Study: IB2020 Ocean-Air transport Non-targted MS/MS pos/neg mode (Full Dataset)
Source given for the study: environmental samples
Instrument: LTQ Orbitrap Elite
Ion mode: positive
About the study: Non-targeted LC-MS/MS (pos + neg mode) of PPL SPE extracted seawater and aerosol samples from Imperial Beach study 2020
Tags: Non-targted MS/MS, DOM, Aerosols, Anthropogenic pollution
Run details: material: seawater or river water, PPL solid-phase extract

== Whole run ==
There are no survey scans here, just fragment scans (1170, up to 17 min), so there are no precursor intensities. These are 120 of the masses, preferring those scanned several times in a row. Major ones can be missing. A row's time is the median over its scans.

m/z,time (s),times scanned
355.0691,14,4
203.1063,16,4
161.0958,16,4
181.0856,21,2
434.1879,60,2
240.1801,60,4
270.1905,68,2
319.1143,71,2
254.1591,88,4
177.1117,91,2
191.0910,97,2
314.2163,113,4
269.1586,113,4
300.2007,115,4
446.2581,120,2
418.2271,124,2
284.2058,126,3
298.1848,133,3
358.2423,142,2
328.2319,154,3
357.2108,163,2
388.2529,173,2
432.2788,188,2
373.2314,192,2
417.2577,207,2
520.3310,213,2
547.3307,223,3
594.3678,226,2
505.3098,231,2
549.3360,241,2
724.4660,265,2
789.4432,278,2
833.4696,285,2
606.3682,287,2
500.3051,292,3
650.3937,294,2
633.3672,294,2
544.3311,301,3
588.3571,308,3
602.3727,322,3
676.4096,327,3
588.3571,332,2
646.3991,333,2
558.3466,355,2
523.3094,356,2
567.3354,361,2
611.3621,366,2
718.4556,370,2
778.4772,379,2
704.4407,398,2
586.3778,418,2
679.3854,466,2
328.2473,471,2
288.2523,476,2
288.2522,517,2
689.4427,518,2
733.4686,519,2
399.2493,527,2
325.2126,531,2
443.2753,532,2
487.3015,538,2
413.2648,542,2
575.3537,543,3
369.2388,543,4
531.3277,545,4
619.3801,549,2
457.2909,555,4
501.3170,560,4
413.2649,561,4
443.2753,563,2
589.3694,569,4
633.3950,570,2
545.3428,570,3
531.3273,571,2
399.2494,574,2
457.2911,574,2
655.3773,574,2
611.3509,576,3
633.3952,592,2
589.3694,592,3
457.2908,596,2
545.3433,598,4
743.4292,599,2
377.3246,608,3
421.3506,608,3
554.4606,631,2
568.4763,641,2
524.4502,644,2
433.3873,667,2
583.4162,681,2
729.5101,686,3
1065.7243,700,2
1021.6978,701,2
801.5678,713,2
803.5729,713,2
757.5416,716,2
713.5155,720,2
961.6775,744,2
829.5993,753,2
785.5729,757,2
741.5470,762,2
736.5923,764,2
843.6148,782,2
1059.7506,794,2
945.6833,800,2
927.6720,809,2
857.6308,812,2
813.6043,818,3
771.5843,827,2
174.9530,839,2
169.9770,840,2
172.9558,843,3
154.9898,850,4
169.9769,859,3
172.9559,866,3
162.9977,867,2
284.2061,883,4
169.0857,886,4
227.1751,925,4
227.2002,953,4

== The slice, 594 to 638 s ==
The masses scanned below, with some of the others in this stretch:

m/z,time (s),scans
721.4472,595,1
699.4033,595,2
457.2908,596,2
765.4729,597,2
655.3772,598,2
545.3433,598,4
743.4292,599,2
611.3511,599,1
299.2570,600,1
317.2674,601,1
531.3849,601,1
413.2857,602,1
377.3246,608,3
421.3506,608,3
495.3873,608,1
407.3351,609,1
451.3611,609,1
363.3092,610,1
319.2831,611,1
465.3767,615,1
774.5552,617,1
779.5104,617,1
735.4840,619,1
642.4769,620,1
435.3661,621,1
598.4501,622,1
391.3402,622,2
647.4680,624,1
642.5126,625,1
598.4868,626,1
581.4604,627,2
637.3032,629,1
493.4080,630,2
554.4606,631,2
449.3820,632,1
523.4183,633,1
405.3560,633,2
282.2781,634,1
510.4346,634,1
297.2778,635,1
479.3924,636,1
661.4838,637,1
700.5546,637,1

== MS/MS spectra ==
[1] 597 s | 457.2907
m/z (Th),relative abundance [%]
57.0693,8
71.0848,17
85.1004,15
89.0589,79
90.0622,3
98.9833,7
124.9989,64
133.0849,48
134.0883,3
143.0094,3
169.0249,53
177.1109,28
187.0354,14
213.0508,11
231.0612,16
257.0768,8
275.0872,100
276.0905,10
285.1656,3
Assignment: [M+H]+ of C21H45O8P; a weak lead is CCCCCCCCCCCCCOCCOCCOCCOCCOP(=O)(O)O or something close to it. (p = 0.51). Class: Organic phosphoric acids and derivatives.
Chance of each structure for C21H45O8P [M+H]+: CCCCCCCCCCCCCOCCOCCOCCOCCOP(=O)(O)O (0.32); CC(C)CCCCCCCCCCOCCOCCOCCOCCOP(=O)(O)O (in silico) (0.03); other (0.65)
Assigned peaks: 275.0872 C8H20O8P+; 257.0768 C8H18O7P+; 231.0612 C6H16O7P+; 213.0508 C6H14O6P+; 187.0354 C4H12O6P+; 177.1109 C8H17O4+; 169.0249 C4H10O5P+; 133.0849 C6H13O3+; 124.9989 C2H6O4P+; 98.9833 H4O4P+; 89.0589 C4H9O2+; 85.1004 C6H13+; 71.0848 C5H11+; 57.0693 C4H9+

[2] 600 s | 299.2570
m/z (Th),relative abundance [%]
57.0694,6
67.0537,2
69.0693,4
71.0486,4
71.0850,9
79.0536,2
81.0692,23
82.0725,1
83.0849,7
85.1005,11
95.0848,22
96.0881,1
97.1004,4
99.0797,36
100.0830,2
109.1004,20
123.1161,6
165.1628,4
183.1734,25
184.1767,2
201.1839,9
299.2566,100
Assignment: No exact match. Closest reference: MG 12:0 ([M+H-H2O]+ 257.2111), shifted by +42.0470 (+C3H6). Ion formula C18H35O3+. Treat the relationship as a lead only.
Assigned peaks: 299.2566 C18H35O3+ (precursor); 201.1839 C12H25O2+ loss of C6H10O; 183.1734 C12H23O+; 165.1628 C12H21+; 123.1161 C9H15+; 109.1004 C8H13+; 99.0797 C6H11O+; 97.1004 C7H13+; 95.0848 C7H11+; 85.1005 C6H13+; 83.0849 C6H11+; 81.0692 C6H9+; 79.0536 C6H7+; 71.0850 C5H11+; 71.0486 C4H7O+; 69.0693 C5H9+; 67.0537 C5H7+; 57.0694 C4H9+

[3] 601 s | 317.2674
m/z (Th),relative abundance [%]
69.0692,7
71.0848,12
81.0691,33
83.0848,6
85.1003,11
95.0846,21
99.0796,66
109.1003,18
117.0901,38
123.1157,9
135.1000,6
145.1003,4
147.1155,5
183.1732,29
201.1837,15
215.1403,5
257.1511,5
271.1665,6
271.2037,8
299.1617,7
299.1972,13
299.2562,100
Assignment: C18H37O4+; most likely C18H36O4 as [M+H]+. No structure assigned. (p = 0.99). Class: Fatty Acyls.
Assigned peaks: 299.2562 C18H35O3+ loss of H2O; 201.1837 C12H25O2+; 183.1732 C12H23O+; 147.1155 C11H15+; 145.1003 C11H13+; 135.1000 C6H15O3+; 123.1157 C9H15+; 117.0901 C6H13O2+; 109.1003 C8H13+; 99.0796 C6H11O+; 95.0846 C7H11+; 85.1003 C6H13+; 83.0848 C6H11+; 81.0691 C6H9+; 71.0848 C5H11+; 69.0692 C5H9+

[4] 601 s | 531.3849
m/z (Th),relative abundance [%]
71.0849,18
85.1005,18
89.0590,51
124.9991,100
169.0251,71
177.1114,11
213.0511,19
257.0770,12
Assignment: C27H56NaO8+; most likely C27H56O8 as [M+Na]+. No structure assigned. (p = 0.92). Class: Organooxygen compounds. This ion alone may not settle the call.
Assigned peaks: 85.1005 C6H13+; 71.0849 C5H11+

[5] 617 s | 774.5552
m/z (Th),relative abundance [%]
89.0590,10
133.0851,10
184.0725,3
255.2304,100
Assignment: Likely CCCCCCCCCCCCCC(=O)OCCOCCOCCOCCOCCOCCOCCOCCOCCOCCOCCOCCO or a close isomer (C38H76O14, [M+NH4]+). (p = 0.71).
Assigned peaks: 255.2304 C16H31O2+; 133.0851 C6H13O3+; 89.0590 C4H9O2+

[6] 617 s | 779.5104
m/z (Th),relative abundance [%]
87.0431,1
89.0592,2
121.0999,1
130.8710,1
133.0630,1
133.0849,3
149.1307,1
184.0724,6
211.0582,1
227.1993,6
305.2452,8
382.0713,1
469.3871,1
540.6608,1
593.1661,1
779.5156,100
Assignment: Elutes with scan 5, and the two masses fit one molecule, C38H76O14, as [M+NH4]+ there and [M+Na]+ here. Without that clue: Fragments with one fitting formula: 133.0849 C6H13O3+, 121.0999 C9H13+, 89.0592 C4H9O2+, 87.0431 C4H7O2+. No formula scored well. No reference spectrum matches.

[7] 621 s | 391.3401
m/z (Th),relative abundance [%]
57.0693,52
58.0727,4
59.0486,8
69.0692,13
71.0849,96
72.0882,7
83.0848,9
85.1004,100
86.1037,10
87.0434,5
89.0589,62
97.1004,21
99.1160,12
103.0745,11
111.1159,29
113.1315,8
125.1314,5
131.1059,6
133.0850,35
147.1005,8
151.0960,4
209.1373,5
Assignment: C22H47O5+; most likely C22H46O5 as [M+H]+. No structure assigned. (p = 0.97). Class: Organooxygen compounds.
Chance of each structure for C22H46O5 [M+H]+: 2-[2-[2-(2-tetradecoxyethoxy)ethoxy]ethoxy]ethanol, CCCCCCCCCCCCCCOCCOCCOCCOCCO (0.16); CCCCCCCCCCCCCOCC(C)OCCOCCOCCO (in silico) (0.03); other (0.81)
Assigned peaks: 209.1373 C9H21O5+; 147.1005 C7H15O3+; 131.1059 C7H15O2+; 125.1314 C9H17+; 113.1315 C8H17+; 111.1159 C8H15+; 103.0745 C5H11O2+; 99.1160 C7H15+; 97.1004 C7H13+; 87.0434 C4H7O2+; 85.1004 C6H13+; 83.0848 C6H11+; 71.0849 C5H11+; 69.0692 C5H9+; 59.0486 C3H7O+; 57.0693 C4H9+

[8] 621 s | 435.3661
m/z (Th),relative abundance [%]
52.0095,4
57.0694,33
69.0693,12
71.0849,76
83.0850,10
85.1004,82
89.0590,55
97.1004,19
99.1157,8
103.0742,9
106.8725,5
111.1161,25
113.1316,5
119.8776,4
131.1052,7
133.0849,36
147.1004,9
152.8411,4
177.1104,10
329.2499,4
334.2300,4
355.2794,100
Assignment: Best ion formula, uncertain: C24H51O6+. (p = 0.65).
Chance of each structure for C24H50O6 [M+H]+: CCCCCCCCCCCCCCOCCOCCOCCOCCOCCO (0.23); CCCCCCCCCCCCOCC(C)OCC(C)OCCOCCOCCO (0.06); CCCCCCCCCCCCCOCC(C)OCCOCCOCCOCCO (in silico) (0.04); other (0.67)
Assigned peaks: 147.1004 C7H15O3+; 131.1052 C7H15O2+; 113.1316 C8H17+; 111.1161 C8H15+; 103.0742 C5H11O2+; 99.1157 C7H15+; 97.1004 C7H13+; 85.1004 C6H13+; 83.0850 C6H11+; 71.0849 C5H11+; 69.0693 C5H9+; 57.0694 C4H9+

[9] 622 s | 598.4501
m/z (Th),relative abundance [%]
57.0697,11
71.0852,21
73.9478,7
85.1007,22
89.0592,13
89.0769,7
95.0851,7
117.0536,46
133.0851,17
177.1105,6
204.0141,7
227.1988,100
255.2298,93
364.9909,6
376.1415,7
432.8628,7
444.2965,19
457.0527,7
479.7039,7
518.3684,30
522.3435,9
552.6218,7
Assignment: Best ion formula, uncertain: C30H64NO10+. (p = 0.59).
Assigned peaks: 255.2298 C16H31O2+; 227.1988 C14H27O2+; 177.1105 C8H17O4+; 133.0851 C6H13O3+; 117.0536 C5H9O3+; 95.0851 C7H11+; 89.0592 C4H9O2+; 85.1007 C6H13+; 71.0852 C5H11+; 57.0697 C4H9+

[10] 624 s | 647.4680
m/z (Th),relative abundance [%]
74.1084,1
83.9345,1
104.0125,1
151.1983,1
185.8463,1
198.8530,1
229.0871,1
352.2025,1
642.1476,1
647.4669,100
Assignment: Ion formula C33H68NaO10+; adduct and structure open. This ion alone may not settle the call.

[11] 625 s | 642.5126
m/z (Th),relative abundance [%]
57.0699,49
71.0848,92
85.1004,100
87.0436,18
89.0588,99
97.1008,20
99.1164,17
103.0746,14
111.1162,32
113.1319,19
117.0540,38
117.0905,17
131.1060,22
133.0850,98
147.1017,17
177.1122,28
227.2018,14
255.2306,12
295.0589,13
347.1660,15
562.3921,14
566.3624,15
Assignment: [M+NH4]+ of C33H68O10; a weak lead is CCCCCCCCCCCCCCCOCCOCCOCCOCCOCCOCCOCCOCCOCCO or something close to it. (p = 0.52). Class: Organooxygen compounds.
Chance of each structure for C33H68O10 [M+NH4]+: CCCCCCCCCCCCCCCOCCOCCOCCOCCOCCOCCOCCOCCOCCO (0.23); CCCCCCCCCCCCCOCC(C)OCC(C)OCCOCCOCCOCCOCCOCCOCCO (0.09); CCCCCCCCCCCCOCC(C)OCC(C)OCC(C)OCCOCCOCCOCCOCCOCCO (0.07); CCCCCCCCCCCCCCOCC(C)OCCOCCOCCOCCOCCOCCOCCOCCO (in silico) (0.03); other (0.58)
Assigned peaks: 255.2306 C16H31O2+; 133.0850 C6H13O3+; 131.1060 C7H15O2+; 117.0905 C6H13O2+; 117.0540 C5H9O3+; 113.1319 C8H17+; 111.1162 C8H15+; 103.0746 C5H11O2+; 99.1164 C7H15+; 97.1008 C7H13+; 89.0588 C4H9O2+; 87.0436 C4H7O2+; 85.1004 C6H13+; 71.0848 C5H11+; 57.0699 C4H9+

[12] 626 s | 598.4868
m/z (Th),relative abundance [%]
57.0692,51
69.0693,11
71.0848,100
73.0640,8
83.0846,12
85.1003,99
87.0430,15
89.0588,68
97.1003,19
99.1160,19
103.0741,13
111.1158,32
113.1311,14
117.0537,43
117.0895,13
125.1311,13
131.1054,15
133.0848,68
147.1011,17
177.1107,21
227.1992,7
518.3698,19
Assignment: [M+NH4]+ of C31H64O9; a weak lead is CCCCCCCCCCCCCCCOCCOCCOCCOCCOCCOCCOCCOCCO or something close to it. (p = 0.60). Class: Organooxygen compounds.
Assigned peaks: 227.1992 C14H27O2+; 147.1011 C7H15O3+; 131.1054 C7H15O2+; 125.1311 C9H17+; 117.0895 C6H13O2+; 117.0537 C5H9O3+; 113.1311 C8H17+; 111.1158 C8H15+; 103.0741 C5H11O2+; 99.1160 C7H15+; 97.1003 C7H13+; 87.0430 C4H7O2+; 85.1003 C6H13+; 83.0846 C6H11+; 73.0640 C4H9O+; 71.0848 C5H11+; 69.0693 C5H9+; 57.0692 C4H9+

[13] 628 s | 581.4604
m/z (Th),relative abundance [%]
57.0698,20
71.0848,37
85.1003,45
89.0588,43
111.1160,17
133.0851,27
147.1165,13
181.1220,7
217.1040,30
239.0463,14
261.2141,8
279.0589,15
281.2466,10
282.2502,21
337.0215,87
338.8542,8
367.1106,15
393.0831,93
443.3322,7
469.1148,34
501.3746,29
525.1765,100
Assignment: Best ion formula, uncertain: C31H65O9+. A better scan would help confirm this.

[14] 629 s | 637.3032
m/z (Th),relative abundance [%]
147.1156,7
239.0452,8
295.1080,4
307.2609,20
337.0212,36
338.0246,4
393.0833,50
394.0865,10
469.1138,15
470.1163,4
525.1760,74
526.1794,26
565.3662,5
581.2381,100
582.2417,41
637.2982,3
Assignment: Best ion formula, uncertain: C33H51O8P2+. (p = 0.58).
Chance of each structure for C33H50O8P2 [M+H]+: CC(C)(C)c1ccc(OP2(=O)OCC3(CO2)COP(=O)(Oc2ccc(C(C)(C)C)cc2C(C)(C)C)OC3)c(C(C)(C)C)c1 (0.47); other (0.53)
Assigned peaks: 637.2982 C33H51O8P2+ (precursor); 581.2381 C29H43O8P2+ loss of C4H8; 525.1760 C25H35O8P2+; 469.1138 C21H27O8P2+; 393.0833 C15H23O8P2+; 337.0212 C11H15O8P2+; 307.2609 C20H35O2+; 295.1080 C15H20O4P+; 239.0452 C11H12O4P+; 147.1156 C11H15+

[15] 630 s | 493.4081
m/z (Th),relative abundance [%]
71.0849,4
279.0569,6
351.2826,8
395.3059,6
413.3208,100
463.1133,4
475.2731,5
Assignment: Best ion formula, uncertain: C27H57O7+. This ion alone may not settle the call.

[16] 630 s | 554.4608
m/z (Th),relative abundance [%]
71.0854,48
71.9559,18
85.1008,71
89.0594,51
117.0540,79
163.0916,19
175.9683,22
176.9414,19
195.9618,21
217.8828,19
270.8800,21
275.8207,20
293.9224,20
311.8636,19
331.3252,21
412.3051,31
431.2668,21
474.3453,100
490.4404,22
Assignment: Ion formula C29H64NO8+; adduct and structure open. A better scan would help confirm this.

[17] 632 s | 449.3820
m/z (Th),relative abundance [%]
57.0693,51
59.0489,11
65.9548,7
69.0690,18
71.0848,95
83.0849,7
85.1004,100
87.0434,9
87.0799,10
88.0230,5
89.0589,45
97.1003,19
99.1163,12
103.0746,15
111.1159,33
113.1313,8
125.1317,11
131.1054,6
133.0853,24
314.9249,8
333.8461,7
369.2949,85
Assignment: Best ion formula, uncertain: C25H53O6+. (p = 0.51).
Chance of each structure for C25H52O6 [M+H]+: CCCCCCCCCCCCCOCC(C)OCC(C)OCCOCCOCCO (0.10); CCCCCCCCCCCCOCC(C)OCC(C)OCC(C)OCCOCCO (0.06); other (0.84)
Assigned peaks: 131.1054 C7H15O2+; 125.1317 C9H17+; 113.1313 C8H17+; 111.1159 C8H15+; 103.0746 C5H11O2+; 99.1163 C7H15+; 97.1003 C7H13+; 87.0799 C5H11O+; 87.0434 C4H7O2+; 85.1004 C6H13+; 83.0849 C6H11+; 71.0848 C5H11+; 69.0690 C5H9+; 59.0489 C3H7O+; 57.0693 C4H9+

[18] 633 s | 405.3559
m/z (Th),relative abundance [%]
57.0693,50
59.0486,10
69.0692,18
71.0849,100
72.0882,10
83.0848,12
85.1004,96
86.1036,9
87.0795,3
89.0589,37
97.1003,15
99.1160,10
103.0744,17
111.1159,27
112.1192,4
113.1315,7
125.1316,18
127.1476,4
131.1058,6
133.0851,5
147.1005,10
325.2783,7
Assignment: C23H49O5+; most likely C23H48O5 as [M+H]+. No structure assigned. (p = 0.79).
Assigned peaks: 147.1005 C7H15O3+; 131.1058 C7H15O2+; 125.1316 C9H17+; 113.1315 C8H17+; 111.1159 C8H15+; 103.0744 C5H11O2+; 99.1160 C7H15+; 97.1003 C7H13+; 85.1004 C6H13+; 83.0848 C6H11+; 71.0849 C5H11+; 69.0692 C5H9+; 59.0486 C3H7O+; 57.0693 C4H9+

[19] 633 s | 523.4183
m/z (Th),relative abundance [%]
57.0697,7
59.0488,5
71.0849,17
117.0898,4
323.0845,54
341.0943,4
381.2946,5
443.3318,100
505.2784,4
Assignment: Best ion formula, uncertain: C28H59O8+. A better scan would help confirm this.

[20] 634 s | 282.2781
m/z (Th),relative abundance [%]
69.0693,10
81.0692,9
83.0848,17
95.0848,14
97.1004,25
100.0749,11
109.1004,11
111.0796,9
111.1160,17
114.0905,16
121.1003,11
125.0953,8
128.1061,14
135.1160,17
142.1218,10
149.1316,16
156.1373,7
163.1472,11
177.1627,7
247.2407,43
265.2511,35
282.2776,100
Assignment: A weak lead: FA 18:1 amide, C18H35NO, [M+H]+. (p = 0.51).
Assigned peaks: 282.2776 C18H36NO+ (precursor); 265.2511 C18H33O+ loss of NH3; 247.2407 C18H31+ loss of H2O + NH3; 156.1373 C9H18NO+; 149.1316 C11H17+; 142.1218 C8H16NO+; 135.1160 C10H15+; 128.1061 C7H14NO+; 125.0953 C8H13O+; 121.1003 C9H13+; 114.0905 C6H12NO+; 111.1160 C8H15+; 111.0796 C7H11O+; 109.1004 C8H13+; 100.0749 C5H10NO+; 97.1004 C7H13+; 95.0848 C7H11+; 83.0848 C6H11+; 81.0692 C6H9+; 69.0693 C5H9+

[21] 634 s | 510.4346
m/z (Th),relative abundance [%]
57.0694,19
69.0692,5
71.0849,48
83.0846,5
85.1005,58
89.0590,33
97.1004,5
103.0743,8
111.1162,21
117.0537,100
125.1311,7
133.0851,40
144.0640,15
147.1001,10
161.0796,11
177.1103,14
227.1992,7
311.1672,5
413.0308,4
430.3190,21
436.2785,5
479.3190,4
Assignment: [M+NH4]+ of C27H56O7; a weak lead is CCCCCCCCCCCCCCCOCCOCCOCCOCCOCCOCCO or something close to it. (p = 0.51). Class: Organooxygen compounds.
Chance of each structure for C27H56O7 [M+NH4]+: CCCCCCCCCCCCCCCOCCOCCOCCOCCOCCOCCO (0.10); CCCCCCCCCCCCCCOCCOCCOCCOCCOCCOCCOC (in silico) (0.03); CCCCCCCCCCCCCOCC(C)OCC(C)OCCOCCOCCOCCO (0.03); other (0.84)
Assigned peaks: 227.1992 C14H27O2+; 161.0796 C7H13O4+; 147.1001 C7H15O3+; 125.1311 C9H17+; 117.0537 C5H9O3+; 111.1162 C8H15+; 103.0743 C5H11O2+; 97.1004 C7H13+; 85.1005 C6H13+; 83.0846 C6H11+; 71.0849 C5H11+; 69.0692 C5H9+; 57.0694 C4H9+

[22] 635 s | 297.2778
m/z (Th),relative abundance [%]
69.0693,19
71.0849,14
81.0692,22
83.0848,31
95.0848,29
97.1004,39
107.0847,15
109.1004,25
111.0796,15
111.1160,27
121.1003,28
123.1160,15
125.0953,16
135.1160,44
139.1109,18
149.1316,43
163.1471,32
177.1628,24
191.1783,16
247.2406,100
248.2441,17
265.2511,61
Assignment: C19H37O2+; most likely C19H36O2 as [M+H]+. No structure assigned. (p = 0.96). Class: Fatty Acyls.
Assigned peaks: 265.2511 C18H33O+ loss of CH4O; 247.2406 C18H31+; 163.1471 C12H19+; 149.1316 C11H17+; 139.1109 C9H15O+; 135.1160 C10H15+; 125.0953 C8H13O+; 123.1160 C9H15+; 121.1003 C9H13+; 111.1160 C8H15+; 111.0796 C7H11O+; 109.1004 C8H13+; 107.0847 C8H11+; 97.1004 C7H13+; 95.0848 C7H11+; 83.0848 C6H11+; 81.0692 C6H9+; 71.0849 C5H11+; 69.0693 C5H9+

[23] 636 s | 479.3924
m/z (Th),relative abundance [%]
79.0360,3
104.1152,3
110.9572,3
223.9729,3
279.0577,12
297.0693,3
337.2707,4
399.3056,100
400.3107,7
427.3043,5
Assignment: Ion formula C26H55O7+; adduct and structure open. A better scan would help confirm this.

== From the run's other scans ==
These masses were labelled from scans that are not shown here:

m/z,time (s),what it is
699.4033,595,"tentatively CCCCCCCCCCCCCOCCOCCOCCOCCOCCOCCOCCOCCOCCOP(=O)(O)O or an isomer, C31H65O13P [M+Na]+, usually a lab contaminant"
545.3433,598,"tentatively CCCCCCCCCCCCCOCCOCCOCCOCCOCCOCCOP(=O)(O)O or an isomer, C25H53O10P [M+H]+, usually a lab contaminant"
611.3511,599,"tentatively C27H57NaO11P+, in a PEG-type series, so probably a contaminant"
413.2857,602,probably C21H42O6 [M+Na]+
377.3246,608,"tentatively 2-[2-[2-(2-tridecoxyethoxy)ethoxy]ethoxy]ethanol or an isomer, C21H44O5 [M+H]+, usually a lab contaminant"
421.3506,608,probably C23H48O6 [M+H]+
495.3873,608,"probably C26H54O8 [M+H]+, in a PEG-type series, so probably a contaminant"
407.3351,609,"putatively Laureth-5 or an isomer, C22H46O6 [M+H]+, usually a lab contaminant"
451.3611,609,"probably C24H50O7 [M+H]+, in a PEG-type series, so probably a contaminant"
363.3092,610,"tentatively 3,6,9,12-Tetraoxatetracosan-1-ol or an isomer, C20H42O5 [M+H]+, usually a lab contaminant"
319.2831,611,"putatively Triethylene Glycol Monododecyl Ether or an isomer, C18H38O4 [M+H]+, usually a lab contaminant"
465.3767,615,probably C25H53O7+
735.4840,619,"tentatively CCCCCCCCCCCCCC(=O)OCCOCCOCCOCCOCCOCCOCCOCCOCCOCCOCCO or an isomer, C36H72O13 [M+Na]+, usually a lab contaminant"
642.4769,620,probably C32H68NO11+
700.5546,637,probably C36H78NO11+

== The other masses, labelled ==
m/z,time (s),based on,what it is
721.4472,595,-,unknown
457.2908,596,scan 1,"tentatively CCCCCCCCCCCCCOCCOCCOCCOCCOP(=O)(O)O or an isomer, C21H45O8P [M+H]+, usually a lab contaminant"
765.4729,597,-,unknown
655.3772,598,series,"probably a PEG-type polymer or detergent, one of a series with steps of C2H4O"
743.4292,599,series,"probably a PEG-type polymer or detergent, one of a series with steps of C2H4O"
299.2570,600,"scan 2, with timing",probably [M+H-H2O]+ of the molecule that gives 317.2674 (C18H36O4)
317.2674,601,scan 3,probably C18H36O4 [M+H]+
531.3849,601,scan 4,probably C27H56O8 [M+Na]+
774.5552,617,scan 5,"likely CCCCCCCCCCCCCC(=O)OCCOCCOCCOCCOCCOCCOCCOCCOCCOCCOCCOCCO or an isomer, C38H76O14 [M+NH4]+, usually a lab contaminant"
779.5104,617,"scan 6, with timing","probably [M+Na]+ of the molecule that gives 774.5552 (C38H76O14), usually a lab contaminant"
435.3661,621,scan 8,tentatively C24H51O6+
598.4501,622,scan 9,tentatively C30H64NO10+
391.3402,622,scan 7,probably C22H46O5 [M+H]+
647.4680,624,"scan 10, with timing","probably [M+Na]+ of the molecule that gives 642.5126 (tentatively CCCCCCCCCCCCCCCOCCOCCOCCOCCOCCOCCOCCOCCOCCO or an isomer), usually a lab contaminant"
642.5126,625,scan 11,"tentatively CCCCCCCCCCCCCCCOCCOCCOCCOCCOCCOCCOCCOCCOCCO or an isomer, C33H68O10 [M+NH4]+, usually a lab contaminant"
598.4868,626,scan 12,"tentatively CCCCCCCCCCCCCCCOCCOCCOCCOCCOCCOCCOCCOCCO or an isomer, C31H64O9 [M+NH4]+, usually a lab contaminant"
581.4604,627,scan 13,tentatively C31H65O9+
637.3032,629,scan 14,tentatively C33H51O8P2+
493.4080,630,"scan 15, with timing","probably [M+H]+ of the molecule that gives 510.4346 (tentatively CCCCCCCCCCCCCCCOCCOCCOCCOCCOCCOCCO or an isomer), usually a lab contaminant"
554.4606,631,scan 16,probably C29H64NO8+
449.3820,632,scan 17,tentatively C25H53O6+
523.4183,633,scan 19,tentatively C28H59O8+
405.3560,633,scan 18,probably C23H48O5 [M+H]+
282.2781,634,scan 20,"tentatively FA 18:1 amide, C18H35NO [M+H]+, usually a lab contaminant"
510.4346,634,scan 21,"tentatively CCCCCCCCCCCCCCCOCCOCCOCCOCCOCCOCCO or an isomer, C27H56O7 [M+NH4]+, usually a lab contaminant"
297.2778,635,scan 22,probably C19H36O2 [M+H]+
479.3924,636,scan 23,probably C26H55O7+
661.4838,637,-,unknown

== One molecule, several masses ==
- At 601 s, 2 masses probably come from one molecule, C18H36O4: 317.2674 [M+H]+ and 299.2570 [M+H-H2O]+.
- At 617 s, 2 masses probably come from one molecule, likely CCCCCCCCCCCCCC(=O)OCCOCCOCCOCCOCCOCCOCCOCCOCCOCCOCCOCCO or an isomer (C38H76O14), usually a lab contaminant: 774.5552 [M+NH4]+ and 779.5104 [M+Na]+.
- At 625 s, 2 masses probably come from one molecule, tentatively CCCCCCCCCCCCCCCOCCOCCOCCOCCOCCOCCOCCOCCOCCO or an isomer (C33H68O10), usually a lab contaminant: 642.5126 [M+NH4]+ and 647.4680 [M+Na]+.
- At 634 s, 2 masses probably come from one molecule, tentatively CCCCCCCCCCCCCCCOCCOCCOCCOCCOCCOCCO or an isomer (C27H56O7), usually a lab contaminant: 510.4346 [M+NH4]+ and 493.4080 [M+H]+.